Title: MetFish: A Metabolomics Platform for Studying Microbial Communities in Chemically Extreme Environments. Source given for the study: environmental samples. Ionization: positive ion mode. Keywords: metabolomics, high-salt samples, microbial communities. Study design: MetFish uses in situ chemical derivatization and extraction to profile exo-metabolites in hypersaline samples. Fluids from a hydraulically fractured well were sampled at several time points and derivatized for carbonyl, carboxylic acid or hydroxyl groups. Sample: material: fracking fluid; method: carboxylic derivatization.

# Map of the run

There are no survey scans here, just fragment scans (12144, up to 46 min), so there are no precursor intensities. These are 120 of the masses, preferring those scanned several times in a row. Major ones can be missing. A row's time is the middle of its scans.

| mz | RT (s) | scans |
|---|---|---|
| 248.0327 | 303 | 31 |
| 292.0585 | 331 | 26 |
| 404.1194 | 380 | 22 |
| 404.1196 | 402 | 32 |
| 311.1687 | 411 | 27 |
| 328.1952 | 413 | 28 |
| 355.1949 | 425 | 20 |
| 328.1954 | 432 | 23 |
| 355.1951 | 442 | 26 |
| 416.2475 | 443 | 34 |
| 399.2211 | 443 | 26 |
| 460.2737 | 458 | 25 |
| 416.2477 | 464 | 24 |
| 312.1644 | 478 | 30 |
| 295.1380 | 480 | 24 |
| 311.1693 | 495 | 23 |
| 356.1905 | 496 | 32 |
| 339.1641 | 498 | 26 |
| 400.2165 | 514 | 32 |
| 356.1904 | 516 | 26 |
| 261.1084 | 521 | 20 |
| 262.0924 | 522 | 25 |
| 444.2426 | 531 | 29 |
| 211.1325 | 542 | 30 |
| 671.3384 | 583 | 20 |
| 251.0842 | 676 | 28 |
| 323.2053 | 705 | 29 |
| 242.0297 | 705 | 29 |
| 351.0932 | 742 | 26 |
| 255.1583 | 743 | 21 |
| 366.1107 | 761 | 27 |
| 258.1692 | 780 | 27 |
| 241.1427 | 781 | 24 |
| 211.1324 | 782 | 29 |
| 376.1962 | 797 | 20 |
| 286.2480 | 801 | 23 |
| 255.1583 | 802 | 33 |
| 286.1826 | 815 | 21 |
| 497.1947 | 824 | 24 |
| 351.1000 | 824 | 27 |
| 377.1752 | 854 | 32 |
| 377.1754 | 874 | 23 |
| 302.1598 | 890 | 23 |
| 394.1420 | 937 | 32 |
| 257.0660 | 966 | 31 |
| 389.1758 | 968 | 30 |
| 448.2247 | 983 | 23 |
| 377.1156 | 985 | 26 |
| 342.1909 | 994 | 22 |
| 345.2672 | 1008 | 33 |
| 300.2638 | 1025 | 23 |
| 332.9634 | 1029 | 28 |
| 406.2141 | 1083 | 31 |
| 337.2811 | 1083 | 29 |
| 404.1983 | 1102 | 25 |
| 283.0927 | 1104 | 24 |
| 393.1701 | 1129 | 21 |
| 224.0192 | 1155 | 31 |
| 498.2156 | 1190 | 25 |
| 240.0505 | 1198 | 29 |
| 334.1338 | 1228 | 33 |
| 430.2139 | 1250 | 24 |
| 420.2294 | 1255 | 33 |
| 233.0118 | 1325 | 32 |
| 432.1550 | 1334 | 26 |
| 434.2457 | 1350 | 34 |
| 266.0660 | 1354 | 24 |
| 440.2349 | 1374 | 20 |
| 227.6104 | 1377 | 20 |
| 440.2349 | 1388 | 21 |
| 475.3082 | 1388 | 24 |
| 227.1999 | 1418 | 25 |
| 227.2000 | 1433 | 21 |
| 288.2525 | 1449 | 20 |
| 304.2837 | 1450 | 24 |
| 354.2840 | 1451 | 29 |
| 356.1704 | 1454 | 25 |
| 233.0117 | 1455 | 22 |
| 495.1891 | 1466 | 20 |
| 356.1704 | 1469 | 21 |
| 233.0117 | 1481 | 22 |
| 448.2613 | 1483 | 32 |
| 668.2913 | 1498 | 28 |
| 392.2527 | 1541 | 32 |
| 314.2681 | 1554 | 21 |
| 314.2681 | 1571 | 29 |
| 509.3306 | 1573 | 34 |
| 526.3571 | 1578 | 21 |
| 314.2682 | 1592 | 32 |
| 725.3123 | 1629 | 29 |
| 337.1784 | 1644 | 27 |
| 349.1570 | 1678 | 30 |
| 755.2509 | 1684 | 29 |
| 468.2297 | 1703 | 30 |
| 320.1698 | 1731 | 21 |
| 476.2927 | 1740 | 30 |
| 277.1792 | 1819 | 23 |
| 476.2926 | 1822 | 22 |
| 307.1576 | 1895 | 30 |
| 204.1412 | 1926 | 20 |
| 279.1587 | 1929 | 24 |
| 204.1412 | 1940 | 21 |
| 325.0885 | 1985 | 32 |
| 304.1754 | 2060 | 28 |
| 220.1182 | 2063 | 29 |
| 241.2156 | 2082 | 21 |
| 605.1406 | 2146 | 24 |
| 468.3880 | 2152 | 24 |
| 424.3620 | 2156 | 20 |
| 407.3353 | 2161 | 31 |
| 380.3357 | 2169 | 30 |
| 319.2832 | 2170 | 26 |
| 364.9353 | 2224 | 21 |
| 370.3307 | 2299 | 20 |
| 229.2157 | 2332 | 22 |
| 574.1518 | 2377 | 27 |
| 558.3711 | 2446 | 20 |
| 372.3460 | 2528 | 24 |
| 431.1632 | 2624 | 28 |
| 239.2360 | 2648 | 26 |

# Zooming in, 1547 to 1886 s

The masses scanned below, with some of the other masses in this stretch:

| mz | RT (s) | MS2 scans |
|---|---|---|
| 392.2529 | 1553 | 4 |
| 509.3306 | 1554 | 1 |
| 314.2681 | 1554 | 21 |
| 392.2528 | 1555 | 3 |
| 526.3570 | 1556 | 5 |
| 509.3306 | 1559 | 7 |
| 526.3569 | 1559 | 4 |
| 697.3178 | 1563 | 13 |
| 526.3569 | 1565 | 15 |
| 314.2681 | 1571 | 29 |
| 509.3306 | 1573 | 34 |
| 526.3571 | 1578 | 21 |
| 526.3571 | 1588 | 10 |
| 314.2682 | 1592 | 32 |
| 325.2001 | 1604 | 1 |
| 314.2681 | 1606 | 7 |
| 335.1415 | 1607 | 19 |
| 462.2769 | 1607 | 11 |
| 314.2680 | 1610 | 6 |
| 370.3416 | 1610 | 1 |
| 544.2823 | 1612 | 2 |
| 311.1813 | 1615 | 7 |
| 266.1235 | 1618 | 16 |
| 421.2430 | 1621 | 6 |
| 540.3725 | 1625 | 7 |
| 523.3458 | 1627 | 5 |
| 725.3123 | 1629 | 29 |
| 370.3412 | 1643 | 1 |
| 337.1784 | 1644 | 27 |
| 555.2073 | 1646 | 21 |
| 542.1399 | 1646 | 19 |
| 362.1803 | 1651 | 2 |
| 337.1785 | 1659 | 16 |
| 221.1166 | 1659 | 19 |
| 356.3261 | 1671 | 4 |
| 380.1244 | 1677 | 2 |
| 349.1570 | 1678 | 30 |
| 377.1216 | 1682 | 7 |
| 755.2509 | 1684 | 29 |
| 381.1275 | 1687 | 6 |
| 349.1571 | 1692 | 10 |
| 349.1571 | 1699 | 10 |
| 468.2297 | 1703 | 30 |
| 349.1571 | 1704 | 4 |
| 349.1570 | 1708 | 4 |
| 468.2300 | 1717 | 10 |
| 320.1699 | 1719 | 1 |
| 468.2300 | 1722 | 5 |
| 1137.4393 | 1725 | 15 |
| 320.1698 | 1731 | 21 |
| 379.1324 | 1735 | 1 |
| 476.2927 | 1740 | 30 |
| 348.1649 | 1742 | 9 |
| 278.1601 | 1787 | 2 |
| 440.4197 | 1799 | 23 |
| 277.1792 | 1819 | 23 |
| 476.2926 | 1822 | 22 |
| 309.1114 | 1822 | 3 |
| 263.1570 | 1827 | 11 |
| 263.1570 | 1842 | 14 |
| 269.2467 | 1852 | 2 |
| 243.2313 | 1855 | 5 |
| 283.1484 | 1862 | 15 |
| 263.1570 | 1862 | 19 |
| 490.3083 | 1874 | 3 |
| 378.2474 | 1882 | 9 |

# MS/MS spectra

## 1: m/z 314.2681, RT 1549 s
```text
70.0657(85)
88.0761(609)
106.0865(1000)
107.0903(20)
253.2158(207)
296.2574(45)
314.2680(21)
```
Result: Tentatively the lipid FA 14:1 amide of diethanolamine (C18H35NO3, [M+H]+).

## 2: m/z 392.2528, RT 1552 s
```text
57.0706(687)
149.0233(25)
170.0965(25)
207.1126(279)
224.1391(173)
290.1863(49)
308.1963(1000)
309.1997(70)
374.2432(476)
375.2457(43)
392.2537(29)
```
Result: Ion C21H34N3O4+, likely [M+H]+ of C21H33N3O4; structure open.
Chance of each structure for C21H33N3O4 [M+H]+: CC(C)(C)C(=O)Nc1cc(NC(=O)C(C)(C)C)c(O)c(NC(=O)C(C)(C)C)c1 (in silico): 0.19; something else: 0.81

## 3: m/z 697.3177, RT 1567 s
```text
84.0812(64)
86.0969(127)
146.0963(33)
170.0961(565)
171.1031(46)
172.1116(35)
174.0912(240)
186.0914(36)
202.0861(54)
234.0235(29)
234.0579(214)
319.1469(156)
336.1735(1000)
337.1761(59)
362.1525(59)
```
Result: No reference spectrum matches. No formula scored well. Small ions: 170.0961 C12H12N+, 86.0969 C5H12N+, 84.0812 C5H10N+.

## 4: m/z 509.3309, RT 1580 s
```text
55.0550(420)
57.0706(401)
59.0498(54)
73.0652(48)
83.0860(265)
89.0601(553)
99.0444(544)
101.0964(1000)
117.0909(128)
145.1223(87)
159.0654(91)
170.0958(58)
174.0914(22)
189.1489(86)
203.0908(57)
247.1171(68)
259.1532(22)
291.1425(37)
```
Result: Tentatively bis[2-[2-(2-butoxyethoxy)ethoxy]ethyl] pentanedioate, CCCCOCCOCCOCCOC(=O)CCCC(=O)OCCOCCOCCOCCCC or a related isomer (C25H48O10, [M+H]+). Likely class: Carboxylic acids and derivatives.
Chance of each structure for C25H48O10 [M+H]+: bis[2-[2-(2-butoxyethoxy)ethoxy]ethyl] pentanedioate, CCCCOCCOCCOCCOC(=O)CCCC(=O)OCCOCCOCCOCCCC: 0.31; CCCCOCCOCCOCCOC(=O)CC(C)C(=O)OCCOCCOCCOCCCC (in silico): 0.03; something else: 0.66

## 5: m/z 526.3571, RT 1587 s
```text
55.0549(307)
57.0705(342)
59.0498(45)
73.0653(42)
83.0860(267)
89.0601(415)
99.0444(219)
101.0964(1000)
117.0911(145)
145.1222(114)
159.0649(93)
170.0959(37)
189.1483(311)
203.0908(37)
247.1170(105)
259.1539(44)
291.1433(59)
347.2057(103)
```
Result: Tentatively bis[2-[2-(2-butoxyethoxy)ethoxy]ethyl] pentanedioate, CCCCOCCOCCOCCOC(=O)CCCC(=O)OCCOCCOCCOCCCC or a related isomer (C25H48O10, [M+NH4]+).
Chance of each structure for C25H48O10 [M+NH4]+: bis[2-[2-(2-butoxyethoxy)ethoxy]ethyl] pentanedioate, CCCCOCCOCCOCCOC(=O)CCCC(=O)OCCOCCOCCOCCCC: 0.18; CCCCOCCOCCOCCOC(=O)CCC(CCOCCOCCOCCCC)C(=O)O: 0.03; something else: 0.79

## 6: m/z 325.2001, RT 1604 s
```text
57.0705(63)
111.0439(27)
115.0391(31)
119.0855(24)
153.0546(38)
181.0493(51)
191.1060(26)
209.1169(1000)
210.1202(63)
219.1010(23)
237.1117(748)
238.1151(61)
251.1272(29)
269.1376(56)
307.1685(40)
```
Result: Ion C18H29O5+, likely [M+H]+ of C18H28O5; structure open.

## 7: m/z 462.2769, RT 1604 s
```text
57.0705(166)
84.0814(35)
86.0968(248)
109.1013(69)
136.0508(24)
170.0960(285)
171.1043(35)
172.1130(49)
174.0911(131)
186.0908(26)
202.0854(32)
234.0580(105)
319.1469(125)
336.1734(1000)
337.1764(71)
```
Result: Ion C25H40N3O3S+, likely [M+H]+ of C25H39N3O3S; structure open. Likely class: Naphthalenes.
Chance of each structure for C25H39N3O3S [M+H]+: CCCCCCCC(=O)NCCCCCNS(=O)(=O)c1cccc2c(N(C)C)cccc12 (in silico): 0.15; something else: 0.85

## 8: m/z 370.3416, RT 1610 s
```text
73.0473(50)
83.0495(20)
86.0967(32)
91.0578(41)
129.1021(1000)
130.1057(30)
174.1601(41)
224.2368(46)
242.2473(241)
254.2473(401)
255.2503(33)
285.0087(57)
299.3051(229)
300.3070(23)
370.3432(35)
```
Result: Best ion formula, uncertain: C21H44N3O2+. Another ion of the same compound would help confirm this.

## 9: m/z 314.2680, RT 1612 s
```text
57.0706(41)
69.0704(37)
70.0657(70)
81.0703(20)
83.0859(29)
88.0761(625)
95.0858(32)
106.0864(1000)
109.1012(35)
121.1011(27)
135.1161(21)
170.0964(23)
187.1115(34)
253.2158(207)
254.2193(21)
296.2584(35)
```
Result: Tentatively the lipid FA 14:1 amide of diethanolamine (C18H35NO3, [M+H]+).

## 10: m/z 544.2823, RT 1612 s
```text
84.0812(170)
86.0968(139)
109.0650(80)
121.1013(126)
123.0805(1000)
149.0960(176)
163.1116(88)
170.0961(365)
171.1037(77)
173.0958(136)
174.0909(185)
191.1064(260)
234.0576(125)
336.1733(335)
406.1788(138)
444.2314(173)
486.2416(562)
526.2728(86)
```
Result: Best ion formula, uncertain: C29H42N3O5S+.

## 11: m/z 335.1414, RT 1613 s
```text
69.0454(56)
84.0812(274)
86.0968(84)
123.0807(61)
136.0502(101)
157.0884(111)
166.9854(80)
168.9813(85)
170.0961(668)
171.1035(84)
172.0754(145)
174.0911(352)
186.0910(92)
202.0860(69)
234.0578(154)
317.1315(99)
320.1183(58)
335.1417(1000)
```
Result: Tentatively 1-[5-(dimethylamino)naphthalen-1-yl]sulfonylpiperidin-3-ol, CN(C)c1cccc2c(S(=O)(=O)N3CCCC(O)C3)cccc12 or a related isomer (C17H22N2O3S, [M+H]+). Likely class: Naphthalenes.
Chance of each structure for C17H22N2O3S [M+H]+: 1-[5-(dimethylamino)naphthalen-1-yl]sulfonylpiperidin-3-ol, CN(C)c1cccc2c(S(=O)(=O)N3CCCC(O)C3)cccc12: 0.41; 1-[5-(dimethylamino)naphthalen-1-yl]sulfonylpiperidin-4-ol, CN(C)c1cccc2c(S(=O)(=O)N3CCC(O)CC3)cccc12: 0.17; CN(C)c1cccc2c(S(=O)(=O)N3CCCC3CO)cccc12: 0.04; something else: 0.38

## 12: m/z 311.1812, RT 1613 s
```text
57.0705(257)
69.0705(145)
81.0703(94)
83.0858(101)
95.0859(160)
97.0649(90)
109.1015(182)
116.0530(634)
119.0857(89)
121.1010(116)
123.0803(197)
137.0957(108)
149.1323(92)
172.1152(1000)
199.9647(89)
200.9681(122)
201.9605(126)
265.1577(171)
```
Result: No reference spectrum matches. No formula scored well. Small ions: 121.1010 C9H13+, 109.1015 C8H13+, 95.0859 C7H11+, 83.0858 C6H11+, 69.0705 C5H9+.

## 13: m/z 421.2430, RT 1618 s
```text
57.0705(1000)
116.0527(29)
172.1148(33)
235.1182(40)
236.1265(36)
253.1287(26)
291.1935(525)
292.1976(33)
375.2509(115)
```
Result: Ion C21H33N4O5+, likely [M+H]+ of C21H32N4O5; structure open.
Chance of each structure for C21H32N4O5 [M+H]+: CC(C)(C)C(=O)Nc1cc(NC(=O)C(C)(C)C)c([N+](=O)[O-])cc1NC(=O)C(C)(C)C (in silico): 0.20; something else: 0.80

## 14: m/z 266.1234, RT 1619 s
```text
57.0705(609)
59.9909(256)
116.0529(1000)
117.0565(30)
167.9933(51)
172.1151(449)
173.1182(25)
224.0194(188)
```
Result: Ion C11H24NO2S2+, likely [M+H]+ of C11H23NO2S2; structure open.
Chance of each structure for C11H23NO2S2 [M+H]+: CCCCN(CCCC)C(=S)S(=O)(=O)CC (in silico): 0.19; something else: 0.81

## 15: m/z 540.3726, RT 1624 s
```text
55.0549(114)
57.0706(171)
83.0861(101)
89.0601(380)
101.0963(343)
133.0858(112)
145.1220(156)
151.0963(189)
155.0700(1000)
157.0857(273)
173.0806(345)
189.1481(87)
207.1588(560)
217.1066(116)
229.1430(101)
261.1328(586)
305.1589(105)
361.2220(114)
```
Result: Tentatively bis[2-[2-(2-butoxyethoxy)ethoxy]ethyl] hexanedioate, CCCCOCCOCCOCCOC(=O)CCCCC(=O)OCCOCCOCCOCCCC or a related isomer (C26H50O10, [M+NH4]+).
Chance of each structure for C26H50O10 [M+NH4]+: bis[2-[2-(2-butoxyethoxy)ethoxy]ethyl] hexanedioate, CCCCOCCOCCOCCOC(=O)CCCCC(=O)OCCOCCOCCOCCCC: 0.29; something else: 0.71

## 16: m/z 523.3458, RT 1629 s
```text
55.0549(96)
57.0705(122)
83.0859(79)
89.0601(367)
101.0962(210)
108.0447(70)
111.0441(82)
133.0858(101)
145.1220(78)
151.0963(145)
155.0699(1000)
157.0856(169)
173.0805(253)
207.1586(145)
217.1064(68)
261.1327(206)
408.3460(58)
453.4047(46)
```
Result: Comes out with scan 15, and together they fit one molecule, C26H50O10, as [M+NH4]+ there and [M+H]+ here. Tentatively bis[2-[2-(2-butoxyethoxy)ethoxy]ethyl] hexanedioate, CCCCOCCOCCOCCOC(=O)CCCCC(=O)OCCOCCOCCOCCCC or a related isomer (C26H50O10, [M+H]+). Likely class: Organooxygen compounds.
Chance of each structure for C26H50O10 [M+H]+: bis[2-[2-(2-butoxyethoxy)ethoxy]ethyl] hexanedioate, CCCCOCCOCCOCCOC(=O)CCCCC(=O)OCCOCCOCCOCCCC: 0.44; something else: 0.56

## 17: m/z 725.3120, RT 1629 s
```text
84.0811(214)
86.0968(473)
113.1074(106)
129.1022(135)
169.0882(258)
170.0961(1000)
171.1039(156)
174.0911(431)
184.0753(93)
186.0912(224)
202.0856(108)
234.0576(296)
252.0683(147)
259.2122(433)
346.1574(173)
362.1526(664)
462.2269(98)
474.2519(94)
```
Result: Ion C36H49N6O6S2+, likely [M+H]+ of C36H48N6O6S2; structure open.
Chance of each structure for C36H48N6O6S2 [M+H]+: CN(C)c1cccc2c(S(=O)(=O)NCCCCCNC(=O)C(=O)NCCCCCNS(=O)(=O)c3cccc4c(N(C)C)cccc34)cccc12 (in silico): 0.20; something else: 0.80

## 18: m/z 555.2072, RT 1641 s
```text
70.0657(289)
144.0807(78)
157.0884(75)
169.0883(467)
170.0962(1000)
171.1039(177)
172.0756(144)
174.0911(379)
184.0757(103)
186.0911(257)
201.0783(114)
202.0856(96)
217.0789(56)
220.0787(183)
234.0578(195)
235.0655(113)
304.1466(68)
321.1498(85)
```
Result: Tentatively CN(C)c1cccc2c(S(=O)(=O)NCCCCNS(=O)(=O)c3cccc4c(N(C)C)cccc34)cccc12 or a related isomer (C28H34N4O4S2, [M+H]+).
Chance of each structure for C28H34N4O4S2 [M+H]+: CN(C)c1cccc2c(S(=O)(=O)NCCCCNS(=O)(=O)c3cccc4c(N(C)C)cccc34)cccc12: 0.37; CN(C)c1cccc2c(S(=O)(=O)N(CCCCN)S(=O)(=O)c3cccc4c(N(C)C)cccc34)cccc12: 0.06; something else: 0.57

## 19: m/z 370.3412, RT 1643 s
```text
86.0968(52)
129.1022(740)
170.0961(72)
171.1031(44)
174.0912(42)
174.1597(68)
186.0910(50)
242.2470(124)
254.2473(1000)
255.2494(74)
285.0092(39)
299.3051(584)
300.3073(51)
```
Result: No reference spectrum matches. No formula scored well. Small ions: 129.1022 C6H13N2O+, 86.0968 C5H12N+.

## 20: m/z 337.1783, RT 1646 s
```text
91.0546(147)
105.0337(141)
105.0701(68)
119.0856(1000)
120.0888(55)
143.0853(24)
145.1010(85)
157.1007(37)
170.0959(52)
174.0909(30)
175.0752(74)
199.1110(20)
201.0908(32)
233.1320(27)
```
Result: Ion C22H25O3+, likely [M+H]+ of C22H24O3; structure open.

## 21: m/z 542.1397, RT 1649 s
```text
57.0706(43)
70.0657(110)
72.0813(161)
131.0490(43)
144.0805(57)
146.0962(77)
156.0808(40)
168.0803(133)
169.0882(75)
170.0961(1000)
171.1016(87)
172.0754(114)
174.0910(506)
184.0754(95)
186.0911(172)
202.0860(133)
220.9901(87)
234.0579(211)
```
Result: Best ion formula, uncertain: C26H28N3O6S2+.

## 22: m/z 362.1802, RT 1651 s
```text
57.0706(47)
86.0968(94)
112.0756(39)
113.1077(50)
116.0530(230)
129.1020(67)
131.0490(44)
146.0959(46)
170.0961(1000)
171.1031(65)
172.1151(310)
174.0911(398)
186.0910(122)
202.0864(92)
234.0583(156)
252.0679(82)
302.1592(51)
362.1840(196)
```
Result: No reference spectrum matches. No formula scored well. Small ions: 129.1020 C6H13N2O+, 113.1077 C6H13N2+, 86.0968 C5H12N+.

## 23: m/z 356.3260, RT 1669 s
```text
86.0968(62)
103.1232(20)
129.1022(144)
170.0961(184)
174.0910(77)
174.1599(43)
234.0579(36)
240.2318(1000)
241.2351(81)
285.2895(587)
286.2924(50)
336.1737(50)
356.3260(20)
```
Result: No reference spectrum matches. Formula candidates: C20H42N3O2+ 0.63. The first would be C20H41N3O2 as [M+H]+. Small ions: 129.1022 C6H13N2O+, 86.0968 C5H12N+.

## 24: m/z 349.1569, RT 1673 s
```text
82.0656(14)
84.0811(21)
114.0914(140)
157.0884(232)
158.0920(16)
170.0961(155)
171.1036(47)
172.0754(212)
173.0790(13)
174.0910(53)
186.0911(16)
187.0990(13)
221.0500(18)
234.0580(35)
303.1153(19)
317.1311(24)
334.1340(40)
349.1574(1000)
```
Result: Tentatively COCC1CCCN1S(=O)(=O)c1cccc2c(N(C)C)cccc12 or a related isomer (C18H24N2O3S, [M+H]+). Likely class: Naphthalenes.
Chance of each structure for C18H24N2O3S [M+H]+: COCC1CCCN1S(=O)(=O)c1cccc2c(N(C)C)cccc12: 0.33; something else: 0.67

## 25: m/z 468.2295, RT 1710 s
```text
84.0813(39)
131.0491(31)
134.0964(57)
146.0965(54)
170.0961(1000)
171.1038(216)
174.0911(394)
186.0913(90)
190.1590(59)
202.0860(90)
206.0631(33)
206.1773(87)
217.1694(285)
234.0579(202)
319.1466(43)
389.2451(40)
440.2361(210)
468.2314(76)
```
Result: Ion C26H34N3O3S+, likely [M+H]+ of C26H33N3O3S; structure open.

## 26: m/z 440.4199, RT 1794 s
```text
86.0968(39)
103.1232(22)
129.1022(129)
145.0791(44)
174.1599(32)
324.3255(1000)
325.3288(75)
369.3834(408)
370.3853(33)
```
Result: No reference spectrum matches. Formula candidates: C26H54N3O2+ 0.84. The first would be C26H53N3O2 as [M+H]+. Small ions: 129.1022 C6H13N2O+.

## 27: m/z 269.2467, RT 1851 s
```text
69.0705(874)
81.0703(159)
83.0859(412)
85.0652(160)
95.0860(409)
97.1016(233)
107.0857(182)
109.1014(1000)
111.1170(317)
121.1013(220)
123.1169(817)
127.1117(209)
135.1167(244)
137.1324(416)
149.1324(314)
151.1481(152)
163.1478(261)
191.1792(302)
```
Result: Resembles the [M+H]+ spectrum of FA 16:1 (m/z 255.2319); the precursor differs by +CH2. Likely C17H32O2, observed as [M+H]+. Reads as one more CH2 (methylated form or homolog). The scaffold is a hypothesis.

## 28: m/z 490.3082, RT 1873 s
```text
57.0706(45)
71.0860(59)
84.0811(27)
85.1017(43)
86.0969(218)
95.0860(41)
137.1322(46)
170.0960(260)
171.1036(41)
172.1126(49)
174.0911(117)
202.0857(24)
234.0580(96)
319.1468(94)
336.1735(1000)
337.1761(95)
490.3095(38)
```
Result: Ion C27H44N3O3S+, likely [M+H]+ of C27H43N3O3S; structure open. Likely class: Naphthalenes.
Chance of each structure for C27H43N3O3S [M+H]+: CCCCCCCCCC(=O)NCCCCCNS(=O)(=O)c1cccc2c(N(C)C)cccc12 (in silico): 0.15; something else: 0.85

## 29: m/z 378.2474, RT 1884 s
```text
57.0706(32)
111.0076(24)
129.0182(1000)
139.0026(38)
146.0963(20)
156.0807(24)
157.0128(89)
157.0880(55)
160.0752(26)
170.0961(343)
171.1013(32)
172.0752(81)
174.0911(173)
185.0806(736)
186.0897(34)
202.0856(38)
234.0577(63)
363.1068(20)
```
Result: Composition C18H36NO7+; not identified further. Likely class: Carboxylic acids and derivatives.

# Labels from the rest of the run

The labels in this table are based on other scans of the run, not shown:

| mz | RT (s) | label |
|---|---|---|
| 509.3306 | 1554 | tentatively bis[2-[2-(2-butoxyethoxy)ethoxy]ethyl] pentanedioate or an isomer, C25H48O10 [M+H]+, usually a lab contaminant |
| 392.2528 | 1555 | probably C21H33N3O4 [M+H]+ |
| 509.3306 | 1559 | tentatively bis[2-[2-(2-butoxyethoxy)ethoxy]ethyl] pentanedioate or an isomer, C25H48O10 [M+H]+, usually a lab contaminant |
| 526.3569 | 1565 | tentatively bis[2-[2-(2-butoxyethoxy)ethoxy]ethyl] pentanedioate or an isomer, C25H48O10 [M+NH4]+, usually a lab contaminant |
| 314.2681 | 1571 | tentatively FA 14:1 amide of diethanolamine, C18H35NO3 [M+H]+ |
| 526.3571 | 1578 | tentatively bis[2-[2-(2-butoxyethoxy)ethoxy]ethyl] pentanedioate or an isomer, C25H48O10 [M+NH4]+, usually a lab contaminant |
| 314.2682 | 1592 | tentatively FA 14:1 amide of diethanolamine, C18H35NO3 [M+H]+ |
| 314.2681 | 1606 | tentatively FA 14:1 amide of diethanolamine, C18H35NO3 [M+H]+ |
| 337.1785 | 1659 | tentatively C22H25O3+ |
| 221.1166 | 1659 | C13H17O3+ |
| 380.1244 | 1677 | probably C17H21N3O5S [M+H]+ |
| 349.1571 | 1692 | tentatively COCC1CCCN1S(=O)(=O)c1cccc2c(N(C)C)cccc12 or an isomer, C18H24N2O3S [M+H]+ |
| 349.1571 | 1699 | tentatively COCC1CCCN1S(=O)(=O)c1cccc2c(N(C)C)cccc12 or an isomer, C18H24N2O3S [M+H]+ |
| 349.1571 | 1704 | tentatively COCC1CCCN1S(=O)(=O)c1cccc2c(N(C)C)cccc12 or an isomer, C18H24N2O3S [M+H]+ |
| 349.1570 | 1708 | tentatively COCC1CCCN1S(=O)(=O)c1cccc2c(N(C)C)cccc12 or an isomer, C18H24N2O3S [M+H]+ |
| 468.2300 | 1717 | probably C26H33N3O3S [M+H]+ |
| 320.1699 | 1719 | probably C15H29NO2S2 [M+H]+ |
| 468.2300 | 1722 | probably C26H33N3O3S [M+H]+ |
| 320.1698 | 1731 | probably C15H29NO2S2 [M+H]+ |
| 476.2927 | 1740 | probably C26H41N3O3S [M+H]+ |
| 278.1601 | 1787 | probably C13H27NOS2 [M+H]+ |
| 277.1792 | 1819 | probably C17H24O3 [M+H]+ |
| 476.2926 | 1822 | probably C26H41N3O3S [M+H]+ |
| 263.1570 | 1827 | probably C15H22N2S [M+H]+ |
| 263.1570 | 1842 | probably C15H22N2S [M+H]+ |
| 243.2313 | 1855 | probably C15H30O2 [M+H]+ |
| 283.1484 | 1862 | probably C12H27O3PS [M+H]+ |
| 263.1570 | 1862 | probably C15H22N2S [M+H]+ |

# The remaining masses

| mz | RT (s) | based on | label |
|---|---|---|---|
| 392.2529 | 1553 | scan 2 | probably C21H33N3O4 [M+H]+ |
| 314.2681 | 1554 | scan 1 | tentatively FA 14:1 amide of diethanolamine, C18H35NO3 [M+H]+ |
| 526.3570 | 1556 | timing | probably [M+NH4]+ of the molecule that gives 509.3306 (C25H48O10), usually a lab contaminant |
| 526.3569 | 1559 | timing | probably [M+NH4]+ of the molecule that gives 509.3306 (C25H48O10), usually a lab contaminant |
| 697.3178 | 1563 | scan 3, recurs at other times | unknown (perhaps background, or a peak's tail) |
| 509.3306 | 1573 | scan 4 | tentatively bis[2-[2-(2-butoxyethoxy)ethoxy]ethyl] pentanedioate or an isomer, C25H48O10 [M+H]+, usually a lab contaminant |
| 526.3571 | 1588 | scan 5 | tentatively bis[2-[2-(2-butoxyethoxy)ethoxy]ethyl] pentanedioate or an isomer, C25H48O10 [M+NH4]+, usually a lab contaminant |
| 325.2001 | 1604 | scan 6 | probably C18H28O5 [M+H]+ |
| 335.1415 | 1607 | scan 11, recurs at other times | tentatively 1-[5-(dimethylamino)naphthalen-1-yl]sulfonylpiperidin-3-ol or an isomer, C17H22N2O3S [M+H]+ (perhaps background, or a peak's tail) |
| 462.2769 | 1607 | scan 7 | probably C25H39N3O3S [M+H]+ |
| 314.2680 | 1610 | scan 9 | tentatively FA 14:1 amide of diethanolamine, C18H35NO3 [M+H]+ |
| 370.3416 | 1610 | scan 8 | tentatively C21H44N3O2+ |
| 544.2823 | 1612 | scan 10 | tentatively C29H42N3O5S+ |
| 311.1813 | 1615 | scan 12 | unknown |
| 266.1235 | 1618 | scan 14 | probably C11H23NO2S2 [M+H]+ |
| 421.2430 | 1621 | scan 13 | probably C21H32N4O5 [M+H]+ |
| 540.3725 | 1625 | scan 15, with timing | probably [M+NH4]+ of the molecule that gives 523.3458 (C26H50O10), usually a lab contaminant |
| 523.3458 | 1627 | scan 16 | tentatively bis[2-[2-(2-butoxyethoxy)ethoxy]ethyl] hexanedioate or an isomer, C26H50O10 [M+H]+, usually a lab contaminant |
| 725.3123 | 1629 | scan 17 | probably C36H48N6O6S2 [M+H]+ |
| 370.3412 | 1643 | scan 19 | unknown |
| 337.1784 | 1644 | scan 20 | probably C22H24O3 [M+H]+ |
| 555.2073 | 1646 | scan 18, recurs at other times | tentatively CN(C)c1cccc2c(S(=O)(=O)NCCCCNS(=O)(=O)c3cccc4c(N(C)C)cccc34)cccc12 or an isomer, C28H34N4O4S2 [M+H]+ (perhaps background, or a peak's tail) |
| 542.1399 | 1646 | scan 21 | tentatively C26H28N3O6S2+ |
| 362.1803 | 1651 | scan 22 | unknown |
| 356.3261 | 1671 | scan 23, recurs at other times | unknown (perhaps background, or a peak's tail) |
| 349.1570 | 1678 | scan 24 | tentatively COCC1CCCN1S(=O)(=O)c1cccc2c(N(C)C)cccc12 or an isomer, C18H24N2O3S [M+H]+ |
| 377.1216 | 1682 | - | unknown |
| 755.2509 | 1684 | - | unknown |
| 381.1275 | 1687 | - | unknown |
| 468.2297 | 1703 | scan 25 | probably C26H33N3O3S [M+H]+ |
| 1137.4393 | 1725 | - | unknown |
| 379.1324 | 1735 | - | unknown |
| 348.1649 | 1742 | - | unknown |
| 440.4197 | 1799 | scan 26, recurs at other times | unknown (perhaps background, or a peak's tail) |
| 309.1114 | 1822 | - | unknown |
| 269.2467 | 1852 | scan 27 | probably C17H32O2 [M+H]+ |
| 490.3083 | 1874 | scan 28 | probably C27H43N3O3S [M+H]+ |
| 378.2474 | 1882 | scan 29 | C18H36NO7+ |

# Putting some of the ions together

- At 1554 s, 3 masses probably come from one molecule, tentatively bis[2-[2-(2-butoxyethoxy)ethoxy]ethyl] pentanedioate or an isomer (C25H48O10), usually a lab contaminant: 509.3306 [M+H]+, 526.3569 [M+NH4]+ and 526.3570 [M+NH4]+.
- At 1627 s, 2 masses probably come from one molecule, tentatively bis[2-[2-(2-butoxyethoxy)ethoxy]ethyl] hexanedioate or an isomer (C26H50O10), usually a lab contaminant: 523.3458 [M+H]+ and 540.3725 [M+NH4]+.